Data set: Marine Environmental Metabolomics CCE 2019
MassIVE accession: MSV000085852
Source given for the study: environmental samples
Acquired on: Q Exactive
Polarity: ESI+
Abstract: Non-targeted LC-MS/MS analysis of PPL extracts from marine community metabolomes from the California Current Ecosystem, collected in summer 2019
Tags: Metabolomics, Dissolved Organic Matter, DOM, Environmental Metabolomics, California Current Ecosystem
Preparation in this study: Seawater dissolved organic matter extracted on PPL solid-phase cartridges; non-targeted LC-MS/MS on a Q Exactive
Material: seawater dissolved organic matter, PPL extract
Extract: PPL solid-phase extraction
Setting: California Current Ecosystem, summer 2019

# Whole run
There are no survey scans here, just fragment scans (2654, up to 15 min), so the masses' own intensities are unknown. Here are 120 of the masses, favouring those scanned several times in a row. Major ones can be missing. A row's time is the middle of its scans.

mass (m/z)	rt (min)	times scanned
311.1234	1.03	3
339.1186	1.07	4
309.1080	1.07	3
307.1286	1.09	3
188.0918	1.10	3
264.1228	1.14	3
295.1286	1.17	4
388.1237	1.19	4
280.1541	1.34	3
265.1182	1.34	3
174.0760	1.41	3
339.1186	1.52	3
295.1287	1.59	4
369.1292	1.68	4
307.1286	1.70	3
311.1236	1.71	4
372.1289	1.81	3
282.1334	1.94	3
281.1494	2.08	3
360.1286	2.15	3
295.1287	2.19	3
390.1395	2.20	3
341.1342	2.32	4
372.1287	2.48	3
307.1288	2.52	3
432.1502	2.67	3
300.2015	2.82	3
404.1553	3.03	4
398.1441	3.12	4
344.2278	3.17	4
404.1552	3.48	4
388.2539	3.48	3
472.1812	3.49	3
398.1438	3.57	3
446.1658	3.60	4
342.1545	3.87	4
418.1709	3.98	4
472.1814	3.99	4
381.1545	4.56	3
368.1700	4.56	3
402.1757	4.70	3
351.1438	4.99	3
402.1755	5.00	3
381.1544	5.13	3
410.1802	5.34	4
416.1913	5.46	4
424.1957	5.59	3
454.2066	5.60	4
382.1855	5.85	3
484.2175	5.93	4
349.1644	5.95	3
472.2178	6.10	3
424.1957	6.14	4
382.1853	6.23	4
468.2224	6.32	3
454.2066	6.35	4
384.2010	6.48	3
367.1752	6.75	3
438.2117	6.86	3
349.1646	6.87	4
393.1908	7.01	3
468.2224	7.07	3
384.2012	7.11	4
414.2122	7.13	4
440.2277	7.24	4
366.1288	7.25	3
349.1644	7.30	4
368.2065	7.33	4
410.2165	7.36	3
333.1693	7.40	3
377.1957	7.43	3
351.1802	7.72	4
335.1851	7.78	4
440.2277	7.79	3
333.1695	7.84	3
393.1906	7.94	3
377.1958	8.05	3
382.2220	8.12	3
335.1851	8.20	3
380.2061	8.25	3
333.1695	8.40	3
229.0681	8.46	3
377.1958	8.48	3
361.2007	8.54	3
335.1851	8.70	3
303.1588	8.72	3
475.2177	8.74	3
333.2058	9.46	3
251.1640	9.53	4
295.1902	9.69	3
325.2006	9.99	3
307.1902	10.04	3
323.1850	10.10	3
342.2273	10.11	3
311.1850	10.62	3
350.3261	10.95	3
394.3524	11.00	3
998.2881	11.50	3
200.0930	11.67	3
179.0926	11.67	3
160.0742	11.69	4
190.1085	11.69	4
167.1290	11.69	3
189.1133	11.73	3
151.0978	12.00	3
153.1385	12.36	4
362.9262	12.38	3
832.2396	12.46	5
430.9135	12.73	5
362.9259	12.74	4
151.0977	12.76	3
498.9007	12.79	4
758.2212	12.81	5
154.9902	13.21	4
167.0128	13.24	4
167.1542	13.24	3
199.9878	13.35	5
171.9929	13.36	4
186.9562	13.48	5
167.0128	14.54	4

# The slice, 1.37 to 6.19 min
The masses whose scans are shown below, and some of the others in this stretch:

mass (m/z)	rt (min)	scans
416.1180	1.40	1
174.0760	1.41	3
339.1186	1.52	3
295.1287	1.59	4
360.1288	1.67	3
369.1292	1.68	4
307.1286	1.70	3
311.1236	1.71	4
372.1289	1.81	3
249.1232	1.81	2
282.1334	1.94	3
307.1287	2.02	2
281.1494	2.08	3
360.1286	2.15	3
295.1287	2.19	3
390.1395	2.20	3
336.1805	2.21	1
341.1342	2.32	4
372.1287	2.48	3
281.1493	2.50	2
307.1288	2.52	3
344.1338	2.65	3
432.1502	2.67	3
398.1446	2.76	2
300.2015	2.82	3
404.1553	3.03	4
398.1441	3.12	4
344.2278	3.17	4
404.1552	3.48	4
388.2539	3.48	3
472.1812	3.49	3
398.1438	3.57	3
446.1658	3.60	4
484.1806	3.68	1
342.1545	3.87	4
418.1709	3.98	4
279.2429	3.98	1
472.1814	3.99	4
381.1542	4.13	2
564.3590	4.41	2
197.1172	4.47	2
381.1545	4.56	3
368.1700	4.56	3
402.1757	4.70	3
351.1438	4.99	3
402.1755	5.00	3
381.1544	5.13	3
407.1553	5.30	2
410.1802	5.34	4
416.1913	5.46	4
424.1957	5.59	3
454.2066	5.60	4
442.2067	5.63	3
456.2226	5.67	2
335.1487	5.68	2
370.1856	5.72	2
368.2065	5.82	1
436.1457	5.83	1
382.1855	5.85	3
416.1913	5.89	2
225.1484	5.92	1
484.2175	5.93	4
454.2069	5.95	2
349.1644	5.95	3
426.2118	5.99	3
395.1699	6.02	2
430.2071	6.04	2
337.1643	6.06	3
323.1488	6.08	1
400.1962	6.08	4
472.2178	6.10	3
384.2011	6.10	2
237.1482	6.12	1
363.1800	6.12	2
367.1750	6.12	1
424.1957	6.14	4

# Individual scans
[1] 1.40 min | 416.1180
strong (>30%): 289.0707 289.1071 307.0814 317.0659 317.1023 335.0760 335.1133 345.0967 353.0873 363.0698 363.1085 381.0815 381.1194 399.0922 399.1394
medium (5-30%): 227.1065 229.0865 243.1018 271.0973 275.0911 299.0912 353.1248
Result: Ion C17H22NO11+, likely [M+NH4]+ of C17H18O11; structure open. Confidence 0.93.
Fragment ions:
- 227.1065 = C15H15O2+
- 229.0865 = C14H13O3+
- 243.1018 = C15H15O3+
- 271.0973 = C16H15O4+
- 275.0911 = C15H15O5+
- 289.0707 = C15H13O6+
- 289.1071 = C16H17O5+
- 307.0814 = C15H15O7+
- 317.0659 = C16H13O7+
- 335.0760 = C16H15O8+
- 353.0873 = C16H17O9+
- 381.0815 = C17H17O10+
- 399.0922 = C17H19O11+

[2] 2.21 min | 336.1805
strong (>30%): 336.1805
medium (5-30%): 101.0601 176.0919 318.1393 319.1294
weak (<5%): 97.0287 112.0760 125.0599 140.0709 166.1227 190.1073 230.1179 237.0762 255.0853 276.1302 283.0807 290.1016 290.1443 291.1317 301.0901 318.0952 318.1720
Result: Ion formula probably C18H26NO5+. This spectrum alone may not be enough to confirm it. Confidence 0.71.
Fragment ions:
- 97.0287 = C5H5O2+
- 101.0601 = C5H9O2+
- 125.0599 = C7H9O2+
- 166.1227 = C10H16NO+
- 176.0919 = C7H14NO4+
- 190.1073 = C8H16NO4+
- 230.1179 = C14H16NO2+
- 237.0762 = C12H13O5+
- 336.1805 = C18H26NO5+ precursor

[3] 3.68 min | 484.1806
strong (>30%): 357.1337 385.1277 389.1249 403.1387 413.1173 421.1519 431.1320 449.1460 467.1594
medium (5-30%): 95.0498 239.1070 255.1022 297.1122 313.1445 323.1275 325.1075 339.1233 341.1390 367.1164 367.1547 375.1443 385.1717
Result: Ion C22H30NO11+, likely [M+NH4]+ of C22H26O11; structure open. Confidence 0.89.
Fragment ions:
- 95.0498 = C6H7O+
- 239.1070 = C16H15O2+
- 255.1022 = C16H15O3+
- 313.1445 = C19H21O4+
- 323.1275 = C20H19O4+
- 325.1075 = C19H17O5+
- 339.1233 = C20H19O5+
- 341.1390 = C20H21O5+
- 357.1337 = C20H21O6+
- 375.1443 = C20H23O7+
- 389.1249 = C20H21O8+
- 403.1387 = C21H23O8+
- 449.1460 = C22H25O10+

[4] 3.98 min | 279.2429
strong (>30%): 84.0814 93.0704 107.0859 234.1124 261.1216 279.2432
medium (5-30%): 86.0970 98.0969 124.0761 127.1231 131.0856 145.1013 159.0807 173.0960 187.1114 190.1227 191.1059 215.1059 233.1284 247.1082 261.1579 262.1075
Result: By mass alone: 127.1231 C7H15N2+, 124.0761 C7H10NO+, 107.0859 C8H11+, 98.0969 C6H12N+, 93.0704 C7H9+, 86.0970 C5H12N+, 84.0814 C5H10N+. Possible markers: 86.0970 (leucine or isoleucine immonium), 84.0814 (lysine or pipecolate immonium). Ranked ion formulas (unconfirmed): C17H31N2O+ 0.38.

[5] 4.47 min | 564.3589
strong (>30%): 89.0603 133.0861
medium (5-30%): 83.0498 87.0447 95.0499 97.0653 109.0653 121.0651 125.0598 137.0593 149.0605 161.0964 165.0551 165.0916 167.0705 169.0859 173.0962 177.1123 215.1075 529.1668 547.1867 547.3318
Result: [M+NH4]+ of C24H50O13, probably dodecaethylene glycol, OCCOCCOCCOCCOCCOCCOCCOCCOCCOCCOCCOCCO. Confidence 0.75.
Fragment ions:
- 83.0498 = C5H7O+
- 87.0447 = C4H7O2+
- 89.0603 = C4H9O2+
- 95.0499 = C6H7O+
- 97.0653 = C6H9O+
- 109.0653 = C7H9O+
- 121.0651 = C8H9O+
- 125.0598 = C7H9O2+
- 133.0861 = C6H13O3+
- 137.0593 = C8H9O2+
- 149.0605 = C9H9O2+
- 161.0964 = C11H13O+
- 165.0551 = C9H9O3+
- 165.0916 = C10H13O2+
- 167.0705 = C9H11O3+
- 169.0859 = C9H13O3+
- 173.0962 = C12H13O+
- 177.1123 = C8H17O4+
- 215.1075 = C14H15O2+
Chance of each structure for C24H50O13 [M+NH4]+:
- dodecaethylene glycol, OCCOCCOCCOCCOCCOCCOCCOCCOCCOCCOCCOCCO: 0.75
- not listed: 0.25

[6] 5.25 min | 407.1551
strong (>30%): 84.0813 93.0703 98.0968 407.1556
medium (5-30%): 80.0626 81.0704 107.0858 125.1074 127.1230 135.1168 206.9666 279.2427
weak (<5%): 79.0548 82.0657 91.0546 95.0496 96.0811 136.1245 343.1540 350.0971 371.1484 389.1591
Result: By mass alone: 135.1168 C10H15+, 127.1230 C7H15N2+, 125.1074 C7H13N2+, 107.0858 C8H11+, 98.0968 C6H12N+, 93.0703 C7H9+, 84.0813 C5H10N+, 81.0704 C6H9+. Possible markers: 84.0813 (lysine or pipecolate immonium). Ranked ion formulas (unconfirmed): C21H28ClN2O2S+ 0.08.

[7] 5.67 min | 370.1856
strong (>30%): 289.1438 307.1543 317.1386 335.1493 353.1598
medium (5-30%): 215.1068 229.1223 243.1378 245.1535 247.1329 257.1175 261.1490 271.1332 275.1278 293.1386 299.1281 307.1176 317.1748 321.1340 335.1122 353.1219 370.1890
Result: Ion C18H28NO7+, likely [M+NH4]+ of C18H24O7; structure open. Confidence 0.98.
Fragment ions:
- 229.1223 = C15H17O2+
- 243.1378 = C16H19O2+
- 245.1535 = C16H21O2+
- 247.1329 = C15H19O3+
- 257.1175 = C16H17O3+
- 261.1490 = C16H21O3+
- 271.1332 = C17H19O3+
- 275.1278 = C16H19O4+
- 289.1438 = C17H21O4+
- 293.1386 = C16H21O5+
- 299.1281 = C18H19O4+
- 307.1176 = C16H19O6+
- 307.1543 = C17H23O5+
- 317.1386 = C18H21O5+
- 321.1340 = C17H21O6+
- 335.1493 = C18H23O6+
- 353.1598 = C18H25O7+
- 370.1890 = C18H28NO7+ precursor

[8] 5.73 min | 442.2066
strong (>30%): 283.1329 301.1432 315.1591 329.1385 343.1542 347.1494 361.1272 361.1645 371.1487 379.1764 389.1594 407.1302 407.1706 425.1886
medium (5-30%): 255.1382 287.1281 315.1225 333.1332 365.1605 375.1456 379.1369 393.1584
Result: Ion C21H32NO9+, likely [M+NH4]+ of C21H28O9; structure open. Confidence 0.99.
Fragment ions:
- 283.1329 = C18H19O3+
- 301.1432 = C18H21O4+
- 315.1225 = C18H19O5+
- 315.1591 = C19H23O4+
- 329.1385 = C19H21O5+
- 333.1332 = C18H21O6+
- 343.1542 = C20H23O5+
- 347.1494 = C19H23O6+
- 361.1645 = C20H25O6+
- 365.1605 = C19H25O7+
- 371.1487 = C21H23O6+
- 375.1456 = C20H23O7+
- 379.1764 = C20H27O7+
- 389.1594 = C21H25O7+
- 407.1706 = C21H27O8+

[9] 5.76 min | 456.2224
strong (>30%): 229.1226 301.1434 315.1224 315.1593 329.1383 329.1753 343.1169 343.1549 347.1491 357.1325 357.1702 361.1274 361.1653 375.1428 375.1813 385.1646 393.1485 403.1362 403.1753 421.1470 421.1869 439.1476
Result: Ion C22H34NO9+, likely [M+NH4]+ of C22H30O9; structure open. Confidence 0.95.
Fragment ions:
- 229.1226 = C15H17O2+
- 315.1593 = C19H23O4+
- 329.1383 = C19H21O5+
- 329.1753 = C20H25O4+
- 343.1549 = C20H23O5+
- 347.1491 = C19H23O6+
- 357.1702 = C21H25O5+
- 361.1653 = C20H25O6+
- 375.1813 = C21H27O6+
- 385.1646 = C22H25O6+
- 403.1753 = C22H27O7+
- 421.1869 = C22H29O8+

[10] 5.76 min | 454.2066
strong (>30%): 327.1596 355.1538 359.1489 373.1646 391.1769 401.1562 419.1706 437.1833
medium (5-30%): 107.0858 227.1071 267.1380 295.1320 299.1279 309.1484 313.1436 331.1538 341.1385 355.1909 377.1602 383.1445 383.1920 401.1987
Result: Ion C22H32NO9+, likely [M+NH4]+ of C22H28O9; structure open. Confidence 0.94. Class: Prenol lipids.
Fragment ions:
- 107.0858 = C8H11+
- 227.1071 = C15H15O2+
- 309.1484 = C20H21O3+
- 313.1436 = C19H21O4+
- 327.1596 = C20H23O4+
- 331.1538 = C19H23O5+
- 341.1385 = C20H21O5+
- 355.1538 = C21H23O5+
- 359.1489 = C20H23O6+
- 373.1646 = C21H25O6+
- 377.1602 = C20H25O7+
- 391.1769 = C21H27O7+
- 419.1706 = C22H27O8+

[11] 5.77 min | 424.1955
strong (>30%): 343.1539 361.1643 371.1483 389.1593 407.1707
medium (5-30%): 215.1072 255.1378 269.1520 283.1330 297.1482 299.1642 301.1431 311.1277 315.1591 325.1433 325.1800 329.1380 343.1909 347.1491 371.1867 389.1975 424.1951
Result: Ion C21H30NO8+, likely [M+NH4]+ of C21H26O8; structure open. Confidence 0.92.
Fragment ions:
- 215.1072 = C14H15O2+
- 255.1378 = C17H19O2+
- 283.1330 = C18H19O3+
- 297.1482 = C19H21O3+
- 299.1642 = C19H23O3+
- 311.1277 = C19H19O4+
- 315.1591 = C19H23O4+
- 325.1433 = C20H21O4+
- 343.1539 = C20H23O5+
- 347.1491 = C19H23O6+
- 361.1643 = C20H25O6+
- 389.1593 = C21H25O7+
- 407.1707 = C21H27O8+
- 424.1951 = C21H30NO8+ precursor

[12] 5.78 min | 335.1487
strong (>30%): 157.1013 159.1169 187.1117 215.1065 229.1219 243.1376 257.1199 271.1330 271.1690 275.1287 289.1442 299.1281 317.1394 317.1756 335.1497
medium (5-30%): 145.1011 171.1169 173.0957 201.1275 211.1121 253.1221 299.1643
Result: The ion is C18H23O6+. Confidence 1.00.
Fragment ions:
- 145.1011 = C11H13+
- 157.1013 = C12H13+
- 159.1169 = C12H15+
- 171.1169 = C13H15+
- 173.0957 = C12H13O+
- 187.1117 = C13H15O+
- 201.1275 = C14H17O+
- 211.1121 = C15H15O+
- 215.1065 = C14H15O2+
- 229.1219 = C15H17O2+
- 243.1376 = C16H19O2+
- 253.1221 = C17H17O2+
- 271.1330 = C17H19O3+
- 275.1287 = C16H19O4+
- 289.1442 = C17H21O4+
- 299.1281 = C18H19O4+
- 317.1394 = C18H21O5+
- 335.1497 = C18H23O6+ precursor

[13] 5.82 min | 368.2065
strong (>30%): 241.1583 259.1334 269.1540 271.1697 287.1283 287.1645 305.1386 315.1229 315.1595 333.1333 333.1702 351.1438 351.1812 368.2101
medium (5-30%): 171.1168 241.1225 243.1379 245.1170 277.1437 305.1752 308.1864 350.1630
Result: Ion C19H30NO6+, likely [M+NH4]+ of C19H26O6; structure open. Confidence 0.95.
Fragment ions:
- 171.1168 = C13H15+
- 241.1225 = C16H17O2+
- 241.1583 = C17H21O+
- 243.1379 = C16H19O2+
- 259.1334 = C16H19O3+
- 269.1540 = C18H21O2+
- 271.1697 = C18H23O2+
- 277.1437 = C16H21O4+
- 287.1283 = C17H19O4+
- 287.1645 = C18H23O3+
- 305.1386 = C17H21O5+
- 305.1752 = C18H25O4+
- 308.1864 = C17H26NO4+
- 315.1595 = C19H23O4+
- 333.1702 = C19H25O5+
- 351.1812 = C19H27O6+
- 368.2101 = C19H30NO6+ precursor

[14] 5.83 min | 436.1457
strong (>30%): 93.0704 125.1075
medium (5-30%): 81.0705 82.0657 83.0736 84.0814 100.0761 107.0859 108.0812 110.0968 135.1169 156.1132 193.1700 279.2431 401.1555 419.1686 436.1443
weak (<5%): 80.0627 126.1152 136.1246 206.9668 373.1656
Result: By mass alone: 156.1132 C7H14N3O+, 135.1169 C10H15+, 125.1075 C7H13N2+, 110.0968 C7H12N+, 108.0812 C7H10N+, 107.0859 C8H11+, 100.0761 C5H10NO+, 93.0704 C7H9+, 84.0814 C5H10N+, 82.0657 C5H8N+, 81.0705 C6H9+. Ranked ion formulas (unconfirmed): C18H22N5O8+ 0.22.

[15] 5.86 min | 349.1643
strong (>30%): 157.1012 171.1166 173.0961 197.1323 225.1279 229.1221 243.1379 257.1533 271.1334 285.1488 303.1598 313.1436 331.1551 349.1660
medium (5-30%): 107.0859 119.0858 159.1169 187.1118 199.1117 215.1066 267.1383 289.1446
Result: The ion is C19H25O6+. Confidence 1.00.
Fragment ions:
- 107.0859 = C8H11+
- 119.0858 = C9H11+
- 157.1012 = C12H13+
- 159.1169 = C12H15+
- 171.1166 = C13H15+
- 173.0961 = C12H13O+
- 187.1118 = C13H15O+
- 197.1323 = C15H17+
- 199.1117 = C14H15O+
- 215.1066 = C14H15O2+
- 225.1279 = C16H17O+
- 229.1221 = C15H17O2+
- 243.1379 = C16H19O2+
- 257.1533 = C17H21O2+
- 267.1383 = C18H19O2+
- 271.1334 = C17H19O3+
- 285.1488 = C18H21O3+
- 289.1446 = C17H21O4+
- 303.1598 = C18H23O4+
- 313.1436 = C19H21O4+
- 331.1551 = C19H23O5+
- 349.1660 = C19H25O6+ precursor

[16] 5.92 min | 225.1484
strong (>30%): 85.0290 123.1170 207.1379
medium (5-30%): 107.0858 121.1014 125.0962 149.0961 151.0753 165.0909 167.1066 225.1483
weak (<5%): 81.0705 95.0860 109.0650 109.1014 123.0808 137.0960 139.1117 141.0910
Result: Ion C13H21O3+, likely [M+H]+ of C13H20O3; structure open. Confidence 0.96.
Fragment ions:
- 81.0705 = C6H9+
- 85.0290 = C4H5O2+
- 107.0858 = C8H11+
- 121.1014 = C9H13+
- 123.1170 = C9H15+
- 125.0962 = C8H13O+
- 139.1117 = C9H15O+
- 149.0961 = C10H13O+
- 151.0753 = C9H11O2+
- 165.0909 = C10H13O2+
- 167.1066 = C10H15O2+
- 207.1379 = C13H19O2+
- 225.1483 = C13H21O3+ precursor

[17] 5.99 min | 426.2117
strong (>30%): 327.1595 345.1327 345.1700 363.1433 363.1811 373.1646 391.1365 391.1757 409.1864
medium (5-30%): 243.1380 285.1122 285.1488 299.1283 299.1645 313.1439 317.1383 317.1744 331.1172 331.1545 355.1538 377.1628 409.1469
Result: Ion C21H32NO8+, likely [M+NH4]+ of C21H28O8; structure open. Confidence 0.98.
Fragment ions:
- 243.1380 = C16H19O2+
- 285.1488 = C18H21O3+
- 299.1283 = C18H19O4+
- 299.1645 = C19H23O3+
- 313.1439 = C19H21O4+
- 317.1383 = C18H21O5+
- 327.1595 = C20H23O4+
- 331.1545 = C19H23O5+
- 345.1700 = C20H25O5+
- 355.1538 = C21H23O5+
- 363.1811 = C20H27O6+
- 373.1646 = C21H25O6+
- 391.1757 = C21H27O7+
- 409.1864 = C21H29O8+

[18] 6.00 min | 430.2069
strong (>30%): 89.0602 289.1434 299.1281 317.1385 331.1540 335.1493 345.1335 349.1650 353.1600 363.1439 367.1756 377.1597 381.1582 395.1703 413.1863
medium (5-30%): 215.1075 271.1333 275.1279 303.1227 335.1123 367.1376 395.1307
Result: Ion C20H32NO9+, likely [M+NH4]+ of C20H28O9; structure open. Confidence 0.97.
Fragment ions:
- 89.0602 = C4H9O2+
- 215.1075 = C14H15O2+
- 271.1333 = C17H19O3+
- 289.1434 = C17H21O4+
- 299.1281 = C18H19O4+
- 303.1227 = C17H19O5+
- 317.1385 = C18H21O5+
- 331.1540 = C19H23O5+
- 335.1123 = C17H19O7+
- 335.1493 = C18H23O6+
- 345.1335 = C19H21O6+
- 349.1650 = C19H25O6+
- 353.1600 = C18H25O7+
- 363.1439 = C19H23O7+
- 367.1756 = C19H27O7+
- 377.1597 = C20H25O7+
- 395.1703 = C20H27O8+

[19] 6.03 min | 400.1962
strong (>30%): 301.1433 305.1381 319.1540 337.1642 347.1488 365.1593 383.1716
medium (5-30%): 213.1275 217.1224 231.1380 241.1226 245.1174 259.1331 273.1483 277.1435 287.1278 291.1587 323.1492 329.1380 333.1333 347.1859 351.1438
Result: Ion C19H30NO8+, likely [M+NH4]+ of C19H26O8; structure open. Confidence 0.99.
Fragment ions:
- 213.1275 = C15H17O+
- 217.1224 = C14H17O2+
- 231.1380 = C15H19O2+
- 241.1226 = C16H17O2+
- 259.1331 = C16H19O3+
- 273.1483 = C17H21O3+
- 277.1435 = C16H21O4+
- 287.1278 = C17H19O4+
- 301.1433 = C18H21O4+
- 305.1381 = C17H21O5+
- 319.1540 = C18H23O5+
- 323.1492 = C17H23O6+
- 333.1333 = C18H21O6+
- 347.1488 = C19H23O6+
- 351.1438 = C18H23O7+
- 365.1593 = C19H25O7+
- 383.1716 = C19H27O8+

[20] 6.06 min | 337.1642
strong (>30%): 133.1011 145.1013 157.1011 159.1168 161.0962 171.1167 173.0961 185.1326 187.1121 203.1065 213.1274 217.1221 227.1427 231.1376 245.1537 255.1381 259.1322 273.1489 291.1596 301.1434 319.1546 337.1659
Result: The ion is C18H25O6+. Confidence 1.00.
Fragment ions:
- 133.1011 = C10H13+
- 145.1013 = C11H13+
- 157.1011 = C12H13+
- 159.1168 = C12H15+
- 161.0962 = C11H13O+
- 171.1167 = C13H15+
- 173.0961 = C12H13O+
- 185.1326 = C14H17+
- 187.1121 = C13H15O+
- 203.1065 = C13H15O2+
- 213.1274 = C15H17O+
- 217.1221 = C14H17O2+
- 227.1427 = C16H19O+
- 231.1376 = C15H19O2+
- 245.1537 = C16H21O2+
- 255.1381 = C17H19O2+
- 273.1489 = C17H21O3+
- 291.1596 = C17H23O4+
- 301.1434 = C18H21O4+
- 319.1546 = C18H23O5+
- 337.1659 = C18H25O6+ precursor

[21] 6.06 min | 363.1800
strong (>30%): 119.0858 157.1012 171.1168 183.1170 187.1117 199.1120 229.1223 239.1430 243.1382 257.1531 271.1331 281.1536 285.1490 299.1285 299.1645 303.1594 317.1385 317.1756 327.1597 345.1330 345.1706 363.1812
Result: The ion is C20H27O6+. Confidence 1.00.
Fragment ions:
- 119.0858 = C9H11+
- 157.1012 = C12H13+
- 171.1168 = C13H15+
- 183.1170 = C14H15+
- 187.1117 = C13H15O+
- 199.1120 = C14H15O+
- 229.1223 = C15H17O2+
- 239.1430 = C17H19O+
- 243.1382 = C16H19O2+
- 271.1331 = C17H19O3+
- 281.1536 = C19H21O2+
- 285.1490 = C18H21O3+
- 299.1285 = C18H19O4+
- 299.1645 = C19H23O3+
- 303.1594 = C18H23O4+
- 317.1385 = C18H21O5+
- 317.1756 = C19H25O4+
- 327.1597 = C20H23O4+
- 345.1706 = C20H25O5+
- 363.1812 = C20H27O6+ precursor

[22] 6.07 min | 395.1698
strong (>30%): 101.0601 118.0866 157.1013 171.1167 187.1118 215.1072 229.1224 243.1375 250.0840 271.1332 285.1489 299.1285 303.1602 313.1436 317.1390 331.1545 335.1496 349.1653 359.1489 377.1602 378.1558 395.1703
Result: Ion C20H27O8+, likely [M+H]+ of C20H26O8; structure open. Confidence 0.94.
Fragment ions:
- 101.0601 = C5H9O2+
- 157.1013 = C12H13+
- 171.1167 = C13H15+
- 187.1118 = C13H15O+
- 215.1072 = C14H15O2+
- 229.1224 = C15H17O2+
- 243.1375 = C16H19O2+
- 250.0840 = C13H14O5+•
- 271.1332 = C17H19O3+
- 285.1489 = C18H21O3+
- 299.1285 = C18H19O4+
- 303.1602 = C18H23O4+
- 313.1436 = C19H21O4+
- 317.1390 = C18H21O5+
- 331.1545 = C19H23O5+
- 335.1496 = C18H23O6+
- 349.1653 = C19H25O6+
- 359.1489 = C20H23O6+
- 377.1602 = C20H25O7+
- 395.1703 = C20H27O8+ precursor

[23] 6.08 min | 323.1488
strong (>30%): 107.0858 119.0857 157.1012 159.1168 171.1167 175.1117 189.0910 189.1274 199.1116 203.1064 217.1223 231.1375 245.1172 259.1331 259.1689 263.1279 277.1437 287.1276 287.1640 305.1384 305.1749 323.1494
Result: The ion is C17H23O6+. Confidence 1.00.
Fragment ions:
- 107.0858 = C8H11+
- 119.0857 = C9H11+
- 157.1012 = C12H13+
- 159.1168 = C12H15+
- 171.1167 = C13H15+
- 175.1117 = C12H15O+
- 189.0910 = C12H13O2+
- 189.1274 = C13H17O+
- 199.1116 = C14H15O+
- 203.1064 = C13H15O2+
- 217.1223 = C14H17O2+
- 231.1375 = C15H19O2+
- 245.1172 = C15H17O3+
- 259.1331 = C16H19O3+
- 263.1279 = C15H19O4+
- 277.1437 = C16H21O4+
- 287.1276 = C17H19O4+
- 305.1384 = C17H21O5+
- 323.1494 = C17H23O6+ precursor

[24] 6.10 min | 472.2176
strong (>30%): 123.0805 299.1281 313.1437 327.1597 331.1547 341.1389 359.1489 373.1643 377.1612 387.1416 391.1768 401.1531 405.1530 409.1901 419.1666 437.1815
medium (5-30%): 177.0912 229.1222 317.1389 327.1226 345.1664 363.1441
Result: The ion is C22H34NO10+. Confidence 0.97.
Fragment ions:
- 123.0805 = C8H11O+
- 177.0912 = C11H13O2+
- 229.1222 = C15H17O2+
- 313.1437 = C19H21O4+
- 327.1226 = C19H19O5+
- 327.1597 = C20H23O4+
- 331.1547 = C19H23O5+
- 341.1389 = C20H21O5+
- 359.1489 = C20H23O6+
- 363.1441 = C19H23O7+
- 373.1643 = C21H25O6+
- 377.1612 = C20H25O7+
- 391.1768 = C21H27O7+
- 437.1815 = C22H29O9+

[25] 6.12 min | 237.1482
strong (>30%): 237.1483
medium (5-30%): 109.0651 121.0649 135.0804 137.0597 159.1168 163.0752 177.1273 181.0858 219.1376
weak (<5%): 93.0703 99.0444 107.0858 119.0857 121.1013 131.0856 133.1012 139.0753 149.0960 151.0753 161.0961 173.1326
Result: Ion C14H21O3+, likely [M+H]+ of C14H20O3; structure open. Confidence 0.90.
Fragment ions:
- 93.0703 = C7H9+
- 99.0444 = C5H7O2+
- 107.0858 = C8H11+
- 109.0651 = C7H9O+
- 119.0857 = C9H11+
- 121.0649 = C8H9O+
- 121.1013 = C9H13+
- 131.0856 = C10H11+
- 133.1012 = C10H13+
- 135.0804 = C9H11O+
- 137.0597 = C8H9O2+
- 139.0753 = C8H11O2+
- 149.0960 = C10H13O+
- 151.0753 = C9H11O2+
- 159.1168 = C12H15+
- 161.0961 = C11H13O+
- 163.0752 = C10H11O2+
- 173.1326 = C13H17+
- 177.1273 = C12H17O+
- 181.0858 = C10H13O3+
- 219.1376 = C14H19O2+
- 237.1483 = C14H21O3+ precursor

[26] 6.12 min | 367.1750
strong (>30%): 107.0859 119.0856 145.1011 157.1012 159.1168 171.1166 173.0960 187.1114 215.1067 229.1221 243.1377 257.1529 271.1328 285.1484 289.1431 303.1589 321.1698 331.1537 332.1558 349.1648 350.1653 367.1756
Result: Ion C19H27O7+, likely [M+H]+ of C19H26O7; structure open. Confidence 0.96.
Fragment ions:
- 107.0859 = C8H11+
- 119.0856 = C9H11+
- 145.1011 = C11H13+
- 157.1012 = C12H13+
- 159.1168 = C12H15+
- 171.1166 = C13H15+
- 173.0960 = C12H13O+
- 187.1114 = C13H15O+
- 215.1067 = C14H15O2+
- 229.1221 = C15H17O2+
- 243.1377 = C16H19O2+
- 271.1328 = C17H19O3+
- 285.1484 = C18H21O3+
- 289.1431 = C17H21O4+
- 303.1589 = C18H23O4+
- 321.1698 = C18H25O5+
- 349.1648 = C19H25O6+
- 367.1756 = C19H27O7+ precursor

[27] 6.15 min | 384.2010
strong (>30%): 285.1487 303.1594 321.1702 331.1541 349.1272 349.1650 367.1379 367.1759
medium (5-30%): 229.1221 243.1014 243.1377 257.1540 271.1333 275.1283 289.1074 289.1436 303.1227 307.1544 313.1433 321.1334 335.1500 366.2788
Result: Comes out with scan 26, and the two masses fit one molecule, C19H26O7, as [M+H]+ there and [M+NH4]+ here. That would make the ion C19H30NO7+.
Fragment ions:
- 243.1377 = C16H19O2+
- 257.1540 = C17H21O2+
- 271.1333 = C17H19O3+
- 275.1283 = C16H19O4+
- 285.1487 = C18H21O3+
- 289.1074 = C16H17O5+
- 289.1436 = C17H21O4+
- 303.1227 = C17H19O5+
- 303.1594 = C18H23O4+
- 307.1544 = C17H23O5+
- 313.1433 = C19H21O4+
- 321.1334 = C17H21O6+
- 321.1702 = C18H25O5+
- 331.1541 = C19H23O5+
- 335.1500 = C18H23O6+
- 349.1650 = C19H25O6+
- 367.1759 = C19H27O7+

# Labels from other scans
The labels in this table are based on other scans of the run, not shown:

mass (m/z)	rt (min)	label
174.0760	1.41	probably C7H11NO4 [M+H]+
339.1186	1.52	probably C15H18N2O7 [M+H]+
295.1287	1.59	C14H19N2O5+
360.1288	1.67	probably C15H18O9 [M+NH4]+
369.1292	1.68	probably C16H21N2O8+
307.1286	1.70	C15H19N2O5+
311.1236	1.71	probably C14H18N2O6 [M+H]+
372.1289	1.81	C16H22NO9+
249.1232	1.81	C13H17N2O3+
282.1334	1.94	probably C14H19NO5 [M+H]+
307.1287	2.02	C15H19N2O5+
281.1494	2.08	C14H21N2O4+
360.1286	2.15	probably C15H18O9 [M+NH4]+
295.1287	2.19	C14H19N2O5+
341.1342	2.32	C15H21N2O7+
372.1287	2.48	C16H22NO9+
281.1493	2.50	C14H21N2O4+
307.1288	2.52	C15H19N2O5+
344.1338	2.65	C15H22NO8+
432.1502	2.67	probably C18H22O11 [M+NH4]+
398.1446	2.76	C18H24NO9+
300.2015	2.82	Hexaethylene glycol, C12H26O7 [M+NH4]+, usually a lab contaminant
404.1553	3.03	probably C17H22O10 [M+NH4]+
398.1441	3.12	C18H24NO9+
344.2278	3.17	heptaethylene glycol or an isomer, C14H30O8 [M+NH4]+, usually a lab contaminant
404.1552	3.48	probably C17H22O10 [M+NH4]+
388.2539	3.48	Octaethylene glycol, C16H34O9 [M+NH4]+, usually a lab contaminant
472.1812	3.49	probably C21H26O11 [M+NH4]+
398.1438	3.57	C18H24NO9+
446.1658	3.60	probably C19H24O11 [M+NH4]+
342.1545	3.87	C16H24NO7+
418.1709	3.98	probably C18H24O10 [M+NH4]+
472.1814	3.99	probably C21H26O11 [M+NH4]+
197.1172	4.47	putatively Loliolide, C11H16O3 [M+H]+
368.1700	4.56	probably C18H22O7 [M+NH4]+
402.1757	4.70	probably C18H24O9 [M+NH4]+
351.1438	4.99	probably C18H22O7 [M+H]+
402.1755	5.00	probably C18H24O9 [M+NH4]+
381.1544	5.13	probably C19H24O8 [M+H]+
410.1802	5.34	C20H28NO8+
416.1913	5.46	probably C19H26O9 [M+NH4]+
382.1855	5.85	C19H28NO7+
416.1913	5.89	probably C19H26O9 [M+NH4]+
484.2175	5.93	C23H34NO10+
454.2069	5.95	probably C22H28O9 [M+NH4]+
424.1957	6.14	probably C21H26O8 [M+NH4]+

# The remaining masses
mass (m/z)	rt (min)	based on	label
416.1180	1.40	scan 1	probably C17H18O11 [M+NH4]+
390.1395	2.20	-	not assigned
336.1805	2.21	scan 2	tentatively C18H26NO5+
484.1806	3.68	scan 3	probably C22H26O11 [M+NH4]+
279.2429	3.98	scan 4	not assigned
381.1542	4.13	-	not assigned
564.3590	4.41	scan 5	likely dodecaethylene glycol, C24H50O13 [M+NH4]+, usually a lab contaminant
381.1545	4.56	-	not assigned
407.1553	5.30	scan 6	not assigned
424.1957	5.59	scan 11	probably C21H26O8 [M+NH4]+
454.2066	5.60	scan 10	probably C22H28O9 [M+NH4]+
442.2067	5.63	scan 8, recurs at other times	probably C21H28O9 [M+NH4]+ (perhaps background, or a peak's tail)
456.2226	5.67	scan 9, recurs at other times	probably C22H30O9 [M+NH4]+ (perhaps background, or a peak's tail)
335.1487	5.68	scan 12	C18H23O6+
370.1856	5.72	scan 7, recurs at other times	probably C18H24O7 [M+NH4]+ (perhaps background, or a peak's tail)
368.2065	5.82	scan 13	probably C19H26O6 [M+NH4]+
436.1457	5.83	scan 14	not assigned
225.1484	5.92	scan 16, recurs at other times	probably C13H20O3 [M+H]+ (perhaps background, or a peak's tail)
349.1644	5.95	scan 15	C19H25O6+
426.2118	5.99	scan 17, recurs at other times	probably C21H28O8 [M+NH4]+ (perhaps background, or a peak's tail)
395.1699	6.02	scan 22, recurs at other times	probably C20H26O8 [M+H]+ (perhaps background, or a peak's tail)
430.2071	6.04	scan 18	probably C20H28O9 [M+NH4]+
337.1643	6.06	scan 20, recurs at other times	C18H25O6+ (perhaps background, or a peak's tail)
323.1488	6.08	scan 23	C17H23O6+
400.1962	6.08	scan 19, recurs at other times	probably C19H26O8 [M+NH4]+ (perhaps background, or a peak's tail)
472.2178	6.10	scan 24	C22H34NO10+
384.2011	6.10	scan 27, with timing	probably [M+NH4]+ of the molecule that gives 367.1750 (C19H26O7)
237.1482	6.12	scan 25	probably C14H20O3 [M+H]+
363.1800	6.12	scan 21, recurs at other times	C20H27O6+ (perhaps background, or a peak's tail)
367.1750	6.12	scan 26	probably C19H26O7 [M+H]+

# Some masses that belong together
- At 6.12 min, 2 masses probably come from one molecule, C19H26O7: 367.1750 [M+H]+ and 384.2011 [M+NH4]+.